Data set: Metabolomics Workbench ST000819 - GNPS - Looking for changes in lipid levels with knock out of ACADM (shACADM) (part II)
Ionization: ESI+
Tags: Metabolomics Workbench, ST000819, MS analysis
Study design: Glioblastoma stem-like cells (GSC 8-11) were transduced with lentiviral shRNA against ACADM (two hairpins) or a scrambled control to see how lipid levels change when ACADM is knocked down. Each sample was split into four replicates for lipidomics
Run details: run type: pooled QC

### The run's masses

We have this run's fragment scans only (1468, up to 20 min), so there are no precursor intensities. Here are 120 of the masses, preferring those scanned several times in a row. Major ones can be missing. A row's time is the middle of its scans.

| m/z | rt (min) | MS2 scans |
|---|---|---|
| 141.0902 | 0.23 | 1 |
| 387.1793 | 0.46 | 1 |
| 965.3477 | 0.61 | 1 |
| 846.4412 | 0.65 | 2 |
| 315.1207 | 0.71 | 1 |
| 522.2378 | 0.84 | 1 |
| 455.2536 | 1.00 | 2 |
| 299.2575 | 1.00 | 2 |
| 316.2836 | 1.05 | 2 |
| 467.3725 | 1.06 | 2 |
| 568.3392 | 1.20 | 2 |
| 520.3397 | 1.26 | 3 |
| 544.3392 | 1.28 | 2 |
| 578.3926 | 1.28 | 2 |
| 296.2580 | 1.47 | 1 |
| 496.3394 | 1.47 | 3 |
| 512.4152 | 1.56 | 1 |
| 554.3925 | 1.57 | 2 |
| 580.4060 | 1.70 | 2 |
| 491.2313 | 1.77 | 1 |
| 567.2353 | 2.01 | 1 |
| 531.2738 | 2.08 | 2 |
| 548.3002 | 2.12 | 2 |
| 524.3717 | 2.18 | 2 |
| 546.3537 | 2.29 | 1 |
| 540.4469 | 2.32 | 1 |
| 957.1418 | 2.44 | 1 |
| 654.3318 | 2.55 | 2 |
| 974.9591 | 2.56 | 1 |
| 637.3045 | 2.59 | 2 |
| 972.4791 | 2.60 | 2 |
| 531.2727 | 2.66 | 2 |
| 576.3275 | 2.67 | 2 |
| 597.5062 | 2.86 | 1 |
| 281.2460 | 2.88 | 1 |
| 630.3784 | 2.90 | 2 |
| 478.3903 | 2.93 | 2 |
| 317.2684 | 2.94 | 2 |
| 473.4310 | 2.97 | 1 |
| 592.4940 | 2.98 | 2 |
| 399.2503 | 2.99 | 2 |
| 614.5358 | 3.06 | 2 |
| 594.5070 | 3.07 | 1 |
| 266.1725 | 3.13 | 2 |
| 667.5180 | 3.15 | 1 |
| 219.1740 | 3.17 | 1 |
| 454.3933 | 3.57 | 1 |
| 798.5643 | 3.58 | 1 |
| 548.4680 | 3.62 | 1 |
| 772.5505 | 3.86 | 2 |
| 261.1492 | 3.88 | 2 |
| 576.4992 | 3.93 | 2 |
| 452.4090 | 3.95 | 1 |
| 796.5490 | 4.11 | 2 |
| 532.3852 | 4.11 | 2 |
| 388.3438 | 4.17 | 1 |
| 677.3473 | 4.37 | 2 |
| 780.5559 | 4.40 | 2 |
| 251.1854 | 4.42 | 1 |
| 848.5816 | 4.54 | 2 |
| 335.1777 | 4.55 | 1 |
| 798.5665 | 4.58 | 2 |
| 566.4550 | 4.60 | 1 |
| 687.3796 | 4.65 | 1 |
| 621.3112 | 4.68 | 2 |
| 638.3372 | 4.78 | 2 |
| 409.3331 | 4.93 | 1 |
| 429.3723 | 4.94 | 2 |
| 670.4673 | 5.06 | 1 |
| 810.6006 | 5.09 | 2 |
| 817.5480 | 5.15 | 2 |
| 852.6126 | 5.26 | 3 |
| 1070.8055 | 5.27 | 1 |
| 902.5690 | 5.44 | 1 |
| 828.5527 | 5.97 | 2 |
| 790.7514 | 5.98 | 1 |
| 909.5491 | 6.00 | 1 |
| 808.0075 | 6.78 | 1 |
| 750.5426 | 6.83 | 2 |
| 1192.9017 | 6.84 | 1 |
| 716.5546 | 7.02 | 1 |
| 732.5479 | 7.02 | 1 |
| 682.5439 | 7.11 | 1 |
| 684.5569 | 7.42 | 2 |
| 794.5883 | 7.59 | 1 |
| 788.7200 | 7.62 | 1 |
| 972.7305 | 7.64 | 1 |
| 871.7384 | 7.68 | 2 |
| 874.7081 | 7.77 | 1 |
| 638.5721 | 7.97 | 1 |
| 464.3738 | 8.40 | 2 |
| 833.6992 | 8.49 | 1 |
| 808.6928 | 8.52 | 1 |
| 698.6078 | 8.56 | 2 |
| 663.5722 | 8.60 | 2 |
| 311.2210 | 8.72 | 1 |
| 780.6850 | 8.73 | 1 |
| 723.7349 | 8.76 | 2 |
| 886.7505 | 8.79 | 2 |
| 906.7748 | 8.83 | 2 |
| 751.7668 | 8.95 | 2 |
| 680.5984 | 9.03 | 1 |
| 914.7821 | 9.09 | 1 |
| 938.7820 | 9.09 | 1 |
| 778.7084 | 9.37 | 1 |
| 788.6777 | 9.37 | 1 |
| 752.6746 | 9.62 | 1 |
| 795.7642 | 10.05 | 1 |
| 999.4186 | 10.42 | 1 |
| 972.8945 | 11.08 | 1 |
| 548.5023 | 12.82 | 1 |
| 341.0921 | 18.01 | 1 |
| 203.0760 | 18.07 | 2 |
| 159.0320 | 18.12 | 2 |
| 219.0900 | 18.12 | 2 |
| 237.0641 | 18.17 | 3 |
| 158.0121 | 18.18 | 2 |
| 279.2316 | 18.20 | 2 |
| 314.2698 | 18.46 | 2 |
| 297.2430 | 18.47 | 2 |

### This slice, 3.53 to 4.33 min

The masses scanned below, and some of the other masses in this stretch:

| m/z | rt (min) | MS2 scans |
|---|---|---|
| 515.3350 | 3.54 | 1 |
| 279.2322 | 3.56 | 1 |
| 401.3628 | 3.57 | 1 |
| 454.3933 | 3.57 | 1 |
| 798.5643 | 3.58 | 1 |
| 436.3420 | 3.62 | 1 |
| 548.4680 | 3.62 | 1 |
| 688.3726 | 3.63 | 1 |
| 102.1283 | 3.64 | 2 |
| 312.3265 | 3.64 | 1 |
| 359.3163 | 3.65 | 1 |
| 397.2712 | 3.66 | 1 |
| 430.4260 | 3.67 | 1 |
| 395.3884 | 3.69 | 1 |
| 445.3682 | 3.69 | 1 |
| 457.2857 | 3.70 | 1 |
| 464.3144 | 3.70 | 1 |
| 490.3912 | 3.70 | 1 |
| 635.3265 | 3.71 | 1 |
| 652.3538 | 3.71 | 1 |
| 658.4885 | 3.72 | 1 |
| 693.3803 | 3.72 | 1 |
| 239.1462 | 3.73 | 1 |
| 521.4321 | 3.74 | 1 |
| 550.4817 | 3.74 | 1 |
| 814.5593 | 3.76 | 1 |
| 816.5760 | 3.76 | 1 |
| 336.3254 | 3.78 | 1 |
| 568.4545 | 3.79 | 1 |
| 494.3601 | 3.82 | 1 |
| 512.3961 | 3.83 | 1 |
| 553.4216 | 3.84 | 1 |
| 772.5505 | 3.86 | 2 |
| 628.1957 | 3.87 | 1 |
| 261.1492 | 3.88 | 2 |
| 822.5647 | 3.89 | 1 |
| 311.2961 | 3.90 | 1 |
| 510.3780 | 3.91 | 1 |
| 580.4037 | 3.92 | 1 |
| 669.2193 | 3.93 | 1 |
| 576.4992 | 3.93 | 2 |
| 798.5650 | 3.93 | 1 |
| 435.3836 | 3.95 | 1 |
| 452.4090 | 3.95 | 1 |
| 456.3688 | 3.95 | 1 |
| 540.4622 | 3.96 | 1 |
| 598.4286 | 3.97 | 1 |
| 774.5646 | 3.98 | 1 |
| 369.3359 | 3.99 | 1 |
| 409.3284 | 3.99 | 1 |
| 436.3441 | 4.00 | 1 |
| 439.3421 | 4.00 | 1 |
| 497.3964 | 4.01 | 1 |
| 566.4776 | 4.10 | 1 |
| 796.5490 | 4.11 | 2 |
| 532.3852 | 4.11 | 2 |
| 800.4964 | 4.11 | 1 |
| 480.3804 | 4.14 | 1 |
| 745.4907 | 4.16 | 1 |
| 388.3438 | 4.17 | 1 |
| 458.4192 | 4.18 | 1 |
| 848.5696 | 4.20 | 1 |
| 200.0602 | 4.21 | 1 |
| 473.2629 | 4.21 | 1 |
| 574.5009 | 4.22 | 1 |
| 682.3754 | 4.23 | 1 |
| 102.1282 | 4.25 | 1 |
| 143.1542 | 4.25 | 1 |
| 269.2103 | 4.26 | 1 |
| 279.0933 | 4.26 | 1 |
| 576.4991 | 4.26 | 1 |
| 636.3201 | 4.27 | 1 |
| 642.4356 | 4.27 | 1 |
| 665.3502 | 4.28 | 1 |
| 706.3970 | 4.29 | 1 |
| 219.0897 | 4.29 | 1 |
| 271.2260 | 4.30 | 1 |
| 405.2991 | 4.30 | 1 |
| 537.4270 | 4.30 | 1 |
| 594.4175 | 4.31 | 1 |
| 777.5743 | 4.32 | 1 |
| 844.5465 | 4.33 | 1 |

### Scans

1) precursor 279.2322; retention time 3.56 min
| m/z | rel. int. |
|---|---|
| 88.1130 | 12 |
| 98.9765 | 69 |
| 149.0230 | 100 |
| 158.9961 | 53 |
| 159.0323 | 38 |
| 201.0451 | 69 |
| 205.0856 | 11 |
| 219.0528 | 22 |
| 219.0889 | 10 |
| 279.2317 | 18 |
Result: Best ion formula, uncertain: C18H31O2+. Possibly formed in the source. Much of the strong signal is not assigned to this ion.

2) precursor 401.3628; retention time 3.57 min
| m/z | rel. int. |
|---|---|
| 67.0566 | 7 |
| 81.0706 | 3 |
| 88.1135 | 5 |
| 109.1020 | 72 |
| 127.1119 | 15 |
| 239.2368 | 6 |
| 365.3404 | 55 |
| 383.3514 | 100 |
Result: C24H49O4+; most likely C24H48O4 as [M+H]+. No structure assigned.
Assigned peaks: 109.1020 C8H13+; 127.1119 C8H15O+; 239.2368 C16H31O+; 365.3404 C24H45O2+ loss of 2 H2O; 383.3514 C24H47O3+ loss of H2O

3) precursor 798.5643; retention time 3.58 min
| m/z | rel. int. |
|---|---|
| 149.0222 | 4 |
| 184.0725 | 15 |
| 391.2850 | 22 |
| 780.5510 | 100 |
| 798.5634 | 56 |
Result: The ion is C44H81NO9P+.

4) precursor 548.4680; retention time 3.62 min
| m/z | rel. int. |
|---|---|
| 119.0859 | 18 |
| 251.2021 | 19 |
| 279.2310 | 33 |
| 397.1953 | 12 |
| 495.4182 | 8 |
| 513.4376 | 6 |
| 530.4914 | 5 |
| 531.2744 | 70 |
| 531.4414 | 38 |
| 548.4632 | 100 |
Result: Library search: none. No formula scored well. Mass differences fit NH3 to 531.4414. Small ions: 119.0859 C9H11+.

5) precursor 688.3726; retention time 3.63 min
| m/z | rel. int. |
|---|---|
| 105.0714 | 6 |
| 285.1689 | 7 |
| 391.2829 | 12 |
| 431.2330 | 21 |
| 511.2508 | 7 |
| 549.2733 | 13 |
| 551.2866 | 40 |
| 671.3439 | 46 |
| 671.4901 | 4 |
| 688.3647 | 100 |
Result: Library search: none. Formula candidates: C41H49F3N3O3+ 0.09.

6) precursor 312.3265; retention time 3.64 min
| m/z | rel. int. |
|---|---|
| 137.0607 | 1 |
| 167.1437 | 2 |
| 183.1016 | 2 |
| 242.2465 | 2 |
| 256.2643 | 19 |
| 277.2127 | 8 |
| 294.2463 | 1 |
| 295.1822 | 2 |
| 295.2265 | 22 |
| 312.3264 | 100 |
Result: Best ion formula, uncertain: C20H42NO+.

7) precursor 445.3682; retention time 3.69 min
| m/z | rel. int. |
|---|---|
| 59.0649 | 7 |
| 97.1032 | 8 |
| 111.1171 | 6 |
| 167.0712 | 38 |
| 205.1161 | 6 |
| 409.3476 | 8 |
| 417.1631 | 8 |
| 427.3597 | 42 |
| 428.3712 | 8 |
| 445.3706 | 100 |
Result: The ion is C29H49O3+.
Assigned peaks: 111.1171 C8H15+; 167.0712 C9H11O3+; 409.3476 C29H45O+ loss of 2 H2O; 427.3597 C29H47O2+ loss of H2O; 445.3706 C29H49O3+ precursor
Ranked candidates for C29H48O3 [M+H]+: Schleicherastatin 5, CCC(CC(O)C(C)C1CCC2C3C(=O)C=C4CC(O)CCC4(C)C3CCC12C)C(C)C 0.15; not listed 0.85

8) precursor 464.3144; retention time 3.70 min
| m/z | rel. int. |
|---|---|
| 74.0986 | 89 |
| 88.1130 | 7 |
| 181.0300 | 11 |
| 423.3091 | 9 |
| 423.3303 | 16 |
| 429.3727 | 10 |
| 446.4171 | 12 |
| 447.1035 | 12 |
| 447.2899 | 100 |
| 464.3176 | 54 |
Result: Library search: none. No formula scored well. Mass differences fit NH3 to 447.2899. Small ions: 88.1130 C5H14N+.

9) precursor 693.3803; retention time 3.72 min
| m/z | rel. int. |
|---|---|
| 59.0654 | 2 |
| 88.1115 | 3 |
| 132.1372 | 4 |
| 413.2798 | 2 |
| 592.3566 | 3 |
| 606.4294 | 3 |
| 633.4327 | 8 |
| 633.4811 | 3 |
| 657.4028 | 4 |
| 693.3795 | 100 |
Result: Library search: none. No formula scored well. Mass differences fit HCl to 657.4028. Small ions: 88.1115 C5H14N+.

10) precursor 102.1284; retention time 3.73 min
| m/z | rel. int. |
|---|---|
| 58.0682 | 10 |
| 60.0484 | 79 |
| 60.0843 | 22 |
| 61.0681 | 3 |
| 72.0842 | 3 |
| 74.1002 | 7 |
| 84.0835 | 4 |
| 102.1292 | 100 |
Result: Best ion formula, uncertain: C6H16N+.

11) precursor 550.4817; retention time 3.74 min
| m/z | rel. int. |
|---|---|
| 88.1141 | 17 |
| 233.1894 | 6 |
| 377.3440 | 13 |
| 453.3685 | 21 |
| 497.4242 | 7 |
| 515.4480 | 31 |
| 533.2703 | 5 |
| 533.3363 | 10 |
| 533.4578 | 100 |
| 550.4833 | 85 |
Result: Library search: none. Formula candidates: C34H64NO4+ 0.83. Assuming C34H64NO4+: assigned ions: 533.4578 C34H61O4+, 515.4480 C34H59O3+, 377.3440 C25H45O2+, 233.1894 C16H25O+. Mass differences fit NH3 to 533.4578, H2O + NH3 to 515.4480.

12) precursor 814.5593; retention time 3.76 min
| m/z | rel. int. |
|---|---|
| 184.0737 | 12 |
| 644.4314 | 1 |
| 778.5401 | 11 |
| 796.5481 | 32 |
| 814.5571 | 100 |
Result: Best ion formula, uncertain: C44H81NO10P+.
Assigned peaks: 184.0737 C5H15NO4P+; 778.5401 C44H77NO8P+ loss of 2 H2O; 796.5481 C44H79NO9P+ loss of H2O; 814.5571 C44H81NO10P+ precursor

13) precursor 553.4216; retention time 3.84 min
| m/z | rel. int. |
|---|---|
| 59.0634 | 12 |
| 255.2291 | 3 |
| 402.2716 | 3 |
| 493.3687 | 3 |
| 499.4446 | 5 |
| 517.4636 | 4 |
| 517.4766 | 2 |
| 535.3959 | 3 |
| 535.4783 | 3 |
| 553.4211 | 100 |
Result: Best ion formula, uncertain: C31H57N2O6+. This ion alone may not settle the call.

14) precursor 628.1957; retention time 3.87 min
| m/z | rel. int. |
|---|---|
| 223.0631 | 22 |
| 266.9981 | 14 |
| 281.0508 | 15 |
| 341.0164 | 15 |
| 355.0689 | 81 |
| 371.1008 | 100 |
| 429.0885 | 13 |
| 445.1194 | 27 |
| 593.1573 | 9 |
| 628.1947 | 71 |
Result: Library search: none. Formula candidates: C30H34N3O10S+ 0.14.

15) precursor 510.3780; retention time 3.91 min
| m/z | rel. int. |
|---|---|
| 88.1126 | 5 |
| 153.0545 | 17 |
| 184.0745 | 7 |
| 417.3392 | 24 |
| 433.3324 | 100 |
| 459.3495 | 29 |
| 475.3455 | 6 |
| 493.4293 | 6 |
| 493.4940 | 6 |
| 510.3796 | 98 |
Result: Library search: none. Formula candidates: C29H52NO6+ 0.61. Assuming C29H52NO6+: fragments: 475.3455 C29H47O5+, 433.3324 C27H45O4+, 417.3392 C27H45O3+, 153.0545 C8H9O3+, 88.1126 C5H14N+.

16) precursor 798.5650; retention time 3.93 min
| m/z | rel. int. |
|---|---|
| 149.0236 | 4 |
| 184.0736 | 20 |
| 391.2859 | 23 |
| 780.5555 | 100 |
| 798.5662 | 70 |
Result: C44H81NO9P+; most likely C44H80NO9P as [M+H]+. No structure assigned.
Assigned peaks: 149.0236 C8H5O3+; 184.0736 C5H15NO4P+; 391.2859 C24H39O4+; 780.5555 C44H79NO8P+ loss of H2O; 798.5662 C44H81NO9P+ precursor

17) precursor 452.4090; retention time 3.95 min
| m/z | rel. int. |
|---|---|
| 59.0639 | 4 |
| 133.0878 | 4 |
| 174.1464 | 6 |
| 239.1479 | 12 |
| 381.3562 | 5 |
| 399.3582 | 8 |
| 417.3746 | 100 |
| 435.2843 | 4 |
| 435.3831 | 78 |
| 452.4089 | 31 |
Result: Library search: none. Formula candidates: C28H54NO3+ 0.81. Assuming C28H54NO3+: fragments: 435.3831 C28H51O3+, 417.3746 C28H49O2+. Mass differences fit NH3 to 435.3831, H2O + NH3 to 417.3746.

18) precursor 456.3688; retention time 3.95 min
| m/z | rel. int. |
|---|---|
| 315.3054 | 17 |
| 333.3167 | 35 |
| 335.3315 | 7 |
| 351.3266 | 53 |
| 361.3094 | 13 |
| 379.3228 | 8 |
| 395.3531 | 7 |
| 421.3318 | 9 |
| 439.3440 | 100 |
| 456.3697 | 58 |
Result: C26H50NO5+; most likely C26H46O5 as [M+NH4]+. No structure assigned. Likely class: Fatty Acyls.
Assigned peaks: 315.3054 C23H39+; 333.3167 C23H41O+; 335.3315 C23H43O+; 351.3266 C23H43O2+; 361.3094 C24H41O2+; 379.3228 C24H43O3+ loss of C2H7NO2; 395.3531 C25H47O3+ loss of CH3NO2; 421.3318 C26H45O4+ loss of H2O + NH3; 439.3440 C26H47O5+ loss of NH3; 456.3697 C26H50NO5+ precursor
Ranked candidates for C26H46O5 [M+NH4]+: CCCCCCCCCCCCCCCCCC=C1CC(CO)(COC(C)=O)OC1=O 0.46; not listed 0.54

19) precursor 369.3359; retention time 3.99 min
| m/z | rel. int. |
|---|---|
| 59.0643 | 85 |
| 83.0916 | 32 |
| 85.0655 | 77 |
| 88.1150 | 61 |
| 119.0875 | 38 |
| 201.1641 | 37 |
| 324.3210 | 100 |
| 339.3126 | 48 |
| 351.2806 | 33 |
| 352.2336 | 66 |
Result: Best ion formula, uncertain: C23H45O3+. This ion alone may not settle the call.

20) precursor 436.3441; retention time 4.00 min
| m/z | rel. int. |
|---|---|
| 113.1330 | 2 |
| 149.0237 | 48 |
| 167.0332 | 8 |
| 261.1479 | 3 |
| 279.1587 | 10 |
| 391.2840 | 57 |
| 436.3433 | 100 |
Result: C26H46NO4+; most likely C26H42O4 as [M+NH4]+. No structure assigned.
Assigned peaks: 113.1330 C8H17+; 149.0237 C8H5O3+; 279.1587 C16H23O4+; 391.2840 C24H39O4+ loss of C2H7N; 436.3433 C26H46NO4+ precursor

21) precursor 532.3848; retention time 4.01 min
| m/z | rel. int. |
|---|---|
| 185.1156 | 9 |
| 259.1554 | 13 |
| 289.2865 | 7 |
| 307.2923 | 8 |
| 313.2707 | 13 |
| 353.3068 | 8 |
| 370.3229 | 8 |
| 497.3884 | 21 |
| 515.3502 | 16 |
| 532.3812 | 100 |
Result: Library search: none. No formula scored well.

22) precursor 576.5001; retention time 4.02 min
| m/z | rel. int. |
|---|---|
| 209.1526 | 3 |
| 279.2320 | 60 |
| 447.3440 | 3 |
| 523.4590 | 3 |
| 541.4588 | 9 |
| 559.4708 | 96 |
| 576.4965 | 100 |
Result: C36H66NO4+; most likely C36H62O4 as [M+NH4]+. No structure assigned.
Assigned peaks: 279.2320 C18H31O2+; 559.4708 C36H63O4+ loss of NH3; 576.4965 C36H66NO4+ precursor

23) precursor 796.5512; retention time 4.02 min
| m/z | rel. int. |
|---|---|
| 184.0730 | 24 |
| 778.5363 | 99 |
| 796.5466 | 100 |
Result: Tentatively the lipid PC 34:2;O (C42H80NO9P, [M+Na]+). This ion alone may not settle the call.
Assigned peaks: 778.5363 C42H78NNaO8P+ loss of H2O; 796.5466 C42H80NNaO9P+ precursor

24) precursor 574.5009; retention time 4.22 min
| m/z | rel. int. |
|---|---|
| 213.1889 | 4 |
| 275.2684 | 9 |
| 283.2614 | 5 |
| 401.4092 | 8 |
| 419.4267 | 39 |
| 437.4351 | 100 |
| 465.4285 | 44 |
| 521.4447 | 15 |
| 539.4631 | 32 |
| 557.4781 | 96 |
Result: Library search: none. No formula scored well. Mass differences fit NH3 to 557.4781, H2O + NH3 to 539.4631.

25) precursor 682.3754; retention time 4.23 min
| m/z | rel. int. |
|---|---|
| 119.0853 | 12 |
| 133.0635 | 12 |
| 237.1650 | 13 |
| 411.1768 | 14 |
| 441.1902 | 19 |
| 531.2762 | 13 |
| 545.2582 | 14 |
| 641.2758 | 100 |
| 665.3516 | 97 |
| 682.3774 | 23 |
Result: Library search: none. No formula scored well. Mass differences fit NH3 to 665.3516. Small ions: 119.0853 C9H11+.

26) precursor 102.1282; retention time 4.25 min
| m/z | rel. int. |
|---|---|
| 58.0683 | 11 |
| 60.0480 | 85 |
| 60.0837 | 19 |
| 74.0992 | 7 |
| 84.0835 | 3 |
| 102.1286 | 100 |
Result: Best ion formula, uncertain: C6H16N+. Much of the strong signal is not assigned to this ion.

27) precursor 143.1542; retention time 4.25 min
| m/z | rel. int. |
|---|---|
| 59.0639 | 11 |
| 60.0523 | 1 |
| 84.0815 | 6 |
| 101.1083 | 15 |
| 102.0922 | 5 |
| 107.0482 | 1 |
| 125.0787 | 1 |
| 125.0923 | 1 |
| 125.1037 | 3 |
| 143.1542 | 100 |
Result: C8H19N2+; most likely C8H18N2 as [M+H]+. No structure assigned.
Assigned peaks: 84.0815 C5H10N+ loss of C3H9N; 101.1083 C5H13N2+ loss of C3H6; 143.1542 C8H19N2+ precursor
Ranked candidates for C8H18N2 [M+H]+: N,N'-di(propan-2-yl)ethene-1,2-diamine, CC(C)NC=CNC(C)C 0.06; N,N'-di(propan-2-yl)ethanimidamide, CC(=NC(C)C)NC(C)C 0.06; not listed 0.88

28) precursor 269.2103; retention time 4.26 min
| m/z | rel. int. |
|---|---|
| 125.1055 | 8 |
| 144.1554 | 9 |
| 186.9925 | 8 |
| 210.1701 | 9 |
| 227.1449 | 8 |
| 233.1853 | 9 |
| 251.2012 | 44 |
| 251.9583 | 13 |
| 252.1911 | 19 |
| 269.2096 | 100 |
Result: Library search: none. No formula scored well. Mass differences fit H2O to 251.2012.

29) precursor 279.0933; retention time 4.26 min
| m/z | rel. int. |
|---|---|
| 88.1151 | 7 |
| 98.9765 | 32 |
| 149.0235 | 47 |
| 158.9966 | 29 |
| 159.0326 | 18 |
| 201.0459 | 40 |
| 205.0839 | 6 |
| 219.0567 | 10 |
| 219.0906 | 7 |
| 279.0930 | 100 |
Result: The ion is C18H16OP+.

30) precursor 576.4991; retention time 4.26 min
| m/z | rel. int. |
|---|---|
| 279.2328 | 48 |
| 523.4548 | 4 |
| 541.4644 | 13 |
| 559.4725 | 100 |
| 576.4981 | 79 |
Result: C36H66NO4+; most likely C36H62O4 as [M+NH4]+. No structure assigned.
Assigned peaks: 279.2328 C18H31O2+; 541.4644 C36H61O3+ loss of H2O + NH3; 559.4725 C36H63O4+ loss of NH3; 576.4981 C36H66NO4+ precursor

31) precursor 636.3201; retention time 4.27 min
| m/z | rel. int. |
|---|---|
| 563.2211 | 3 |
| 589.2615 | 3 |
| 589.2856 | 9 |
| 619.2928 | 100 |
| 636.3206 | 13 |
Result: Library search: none. No formula scored well. Mass differences fit NH3 to 619.2928.

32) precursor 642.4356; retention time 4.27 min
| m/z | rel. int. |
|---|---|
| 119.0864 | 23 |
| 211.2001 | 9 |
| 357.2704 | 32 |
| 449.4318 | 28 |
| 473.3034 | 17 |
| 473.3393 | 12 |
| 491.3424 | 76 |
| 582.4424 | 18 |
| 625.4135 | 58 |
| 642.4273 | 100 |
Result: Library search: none. No formula scored well. Mass differences fit NH3 to 625.4135. Small ions: 119.0864 C9H11+.

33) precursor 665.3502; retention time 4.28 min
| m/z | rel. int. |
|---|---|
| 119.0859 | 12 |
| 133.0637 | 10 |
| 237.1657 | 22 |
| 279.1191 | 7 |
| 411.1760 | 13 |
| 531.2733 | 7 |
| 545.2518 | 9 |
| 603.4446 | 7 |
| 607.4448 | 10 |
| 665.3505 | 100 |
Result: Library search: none. No formula scored well. Small ions: 119.0859 C9H11+.

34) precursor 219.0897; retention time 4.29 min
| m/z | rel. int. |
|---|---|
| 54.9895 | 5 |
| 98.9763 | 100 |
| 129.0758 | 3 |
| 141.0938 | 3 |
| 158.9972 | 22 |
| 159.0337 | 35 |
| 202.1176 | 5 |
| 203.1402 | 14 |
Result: Reads as metal adduct ion.

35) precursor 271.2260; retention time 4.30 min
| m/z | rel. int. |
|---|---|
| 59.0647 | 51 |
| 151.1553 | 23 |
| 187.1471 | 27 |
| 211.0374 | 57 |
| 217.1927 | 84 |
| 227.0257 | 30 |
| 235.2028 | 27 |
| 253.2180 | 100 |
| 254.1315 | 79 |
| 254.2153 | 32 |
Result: Best ion formula, uncertain: C16H31O3+.

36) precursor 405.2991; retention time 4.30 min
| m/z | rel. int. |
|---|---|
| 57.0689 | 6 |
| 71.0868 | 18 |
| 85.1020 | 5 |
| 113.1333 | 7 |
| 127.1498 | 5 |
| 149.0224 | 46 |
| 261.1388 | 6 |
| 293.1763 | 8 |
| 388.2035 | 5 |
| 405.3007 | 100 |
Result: The ion is C25H41O4+. This scan alone may not settle the call.

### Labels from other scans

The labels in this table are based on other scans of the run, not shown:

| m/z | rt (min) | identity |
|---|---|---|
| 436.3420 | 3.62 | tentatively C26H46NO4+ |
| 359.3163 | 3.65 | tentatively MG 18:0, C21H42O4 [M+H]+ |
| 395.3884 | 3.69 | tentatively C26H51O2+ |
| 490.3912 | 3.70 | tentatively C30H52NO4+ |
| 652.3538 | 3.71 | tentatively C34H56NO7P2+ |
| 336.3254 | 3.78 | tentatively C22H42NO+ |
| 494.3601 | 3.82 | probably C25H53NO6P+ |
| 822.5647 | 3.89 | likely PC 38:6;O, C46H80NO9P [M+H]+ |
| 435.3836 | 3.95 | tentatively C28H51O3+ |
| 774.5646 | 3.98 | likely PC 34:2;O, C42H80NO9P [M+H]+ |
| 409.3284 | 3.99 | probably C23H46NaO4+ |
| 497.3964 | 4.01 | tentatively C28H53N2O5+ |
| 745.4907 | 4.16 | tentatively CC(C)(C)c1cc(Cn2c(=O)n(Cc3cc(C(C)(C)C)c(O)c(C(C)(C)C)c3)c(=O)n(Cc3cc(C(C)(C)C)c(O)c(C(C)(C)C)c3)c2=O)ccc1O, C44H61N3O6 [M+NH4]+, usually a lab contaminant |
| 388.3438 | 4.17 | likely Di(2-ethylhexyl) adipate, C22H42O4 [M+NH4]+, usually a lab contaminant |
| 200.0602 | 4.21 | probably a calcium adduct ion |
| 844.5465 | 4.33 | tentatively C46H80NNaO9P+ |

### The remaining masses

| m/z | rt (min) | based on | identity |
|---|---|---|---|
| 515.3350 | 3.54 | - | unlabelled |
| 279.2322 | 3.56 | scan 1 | tentatively C18H31O2+ (the spectrum may be mixed) |
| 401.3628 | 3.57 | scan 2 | probably C24H48O4 [M+H]+ |
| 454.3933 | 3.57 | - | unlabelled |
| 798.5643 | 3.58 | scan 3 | probably C44H81NO9P+ |
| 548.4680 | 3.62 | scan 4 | unlabelled |
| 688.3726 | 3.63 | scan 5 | unlabelled |
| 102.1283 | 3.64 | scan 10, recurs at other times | tentatively C6H16N+ (perhaps background, or a peak's tail) |
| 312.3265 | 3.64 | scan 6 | tentatively C20H42NO+ |
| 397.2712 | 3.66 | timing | probably [M+K]+ of the molecule that gives 359.3163 (tentatively MG 18:0) |
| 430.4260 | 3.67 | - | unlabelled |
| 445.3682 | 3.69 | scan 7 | C29H49O3+ |
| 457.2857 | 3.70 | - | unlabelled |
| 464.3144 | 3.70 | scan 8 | unlabelled |
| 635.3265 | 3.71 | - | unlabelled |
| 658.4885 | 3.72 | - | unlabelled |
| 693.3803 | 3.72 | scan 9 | unlabelled |
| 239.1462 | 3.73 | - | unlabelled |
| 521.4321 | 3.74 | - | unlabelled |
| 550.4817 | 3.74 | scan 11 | unlabelled |
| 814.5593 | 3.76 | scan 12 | tentatively C44H81NO10P+ |
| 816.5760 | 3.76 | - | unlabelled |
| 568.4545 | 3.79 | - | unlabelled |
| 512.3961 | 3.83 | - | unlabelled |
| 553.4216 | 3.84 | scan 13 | tentatively C31H57N2O6+ |
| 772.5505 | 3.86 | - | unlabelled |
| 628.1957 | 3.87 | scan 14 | unlabelled |
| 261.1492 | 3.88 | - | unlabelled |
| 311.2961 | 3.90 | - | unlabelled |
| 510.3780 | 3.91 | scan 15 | unlabelled |
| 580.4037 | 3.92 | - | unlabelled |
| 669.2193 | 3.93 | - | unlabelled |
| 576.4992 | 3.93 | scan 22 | probably C36H62O4 [M+NH4]+ |
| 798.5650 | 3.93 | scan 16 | probably C44H80NO9P [M+H]+ |
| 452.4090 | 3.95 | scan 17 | unlabelled |
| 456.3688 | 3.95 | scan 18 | probably C26H46O5 [M+NH4]+ |
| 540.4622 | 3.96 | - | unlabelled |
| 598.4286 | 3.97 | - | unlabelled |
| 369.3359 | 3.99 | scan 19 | tentatively C23H45O3+ |
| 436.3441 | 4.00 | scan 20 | probably C26H42O4 [M+NH4]+ |
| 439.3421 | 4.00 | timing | probably [M+H]+ of the molecule that gives 456.3688 (C26H46O5) |
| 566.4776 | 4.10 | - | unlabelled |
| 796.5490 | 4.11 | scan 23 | tentatively PC 34:2;O, C42H80NO9P [M+Na]+ |
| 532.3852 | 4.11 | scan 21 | unlabelled |
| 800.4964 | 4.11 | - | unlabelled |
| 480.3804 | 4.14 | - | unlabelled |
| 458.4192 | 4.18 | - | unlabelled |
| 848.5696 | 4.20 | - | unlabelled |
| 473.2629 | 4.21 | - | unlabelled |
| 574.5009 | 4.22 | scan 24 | unlabelled |
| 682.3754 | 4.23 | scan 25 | unlabelled |
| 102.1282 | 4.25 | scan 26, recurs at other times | tentatively C6H16N+ (the spectrum may be mixed) (perhaps background, or a peak's tail) |
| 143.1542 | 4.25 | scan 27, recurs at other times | probably C8H18N2 [M+H]+ (perhaps background, or a peak's tail) |
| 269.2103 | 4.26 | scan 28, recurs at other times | unlabelled (perhaps background, or a peak's tail) |
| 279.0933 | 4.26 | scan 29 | probably C18H16OP+ |
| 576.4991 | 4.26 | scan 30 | probably C36H62O4 [M+NH4]+ |
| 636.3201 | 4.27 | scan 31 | unlabelled |
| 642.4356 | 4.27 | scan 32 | unlabelled |
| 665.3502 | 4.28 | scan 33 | unlabelled |
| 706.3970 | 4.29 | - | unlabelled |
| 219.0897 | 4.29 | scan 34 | probably a metal adduct ion |
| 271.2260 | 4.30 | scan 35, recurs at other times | tentatively C16H31O3+ (perhaps background, or a peak's tail) |
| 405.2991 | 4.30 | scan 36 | probably C25H41O4+ |
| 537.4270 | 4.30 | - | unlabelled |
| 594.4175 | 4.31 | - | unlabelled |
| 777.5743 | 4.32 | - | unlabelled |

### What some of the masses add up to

- At 3.65 min, 2 masses probably come from one molecule, tentatively MG 18:0 (C21H42O4): 359.3163 [M+H]+ and 397.2712 [M+K]+.
- At 3.95 min, 2 masses probably come from one molecule, C26H46O5: 456.3688 [M+NH4]+ and 439.3421 [M+H]+.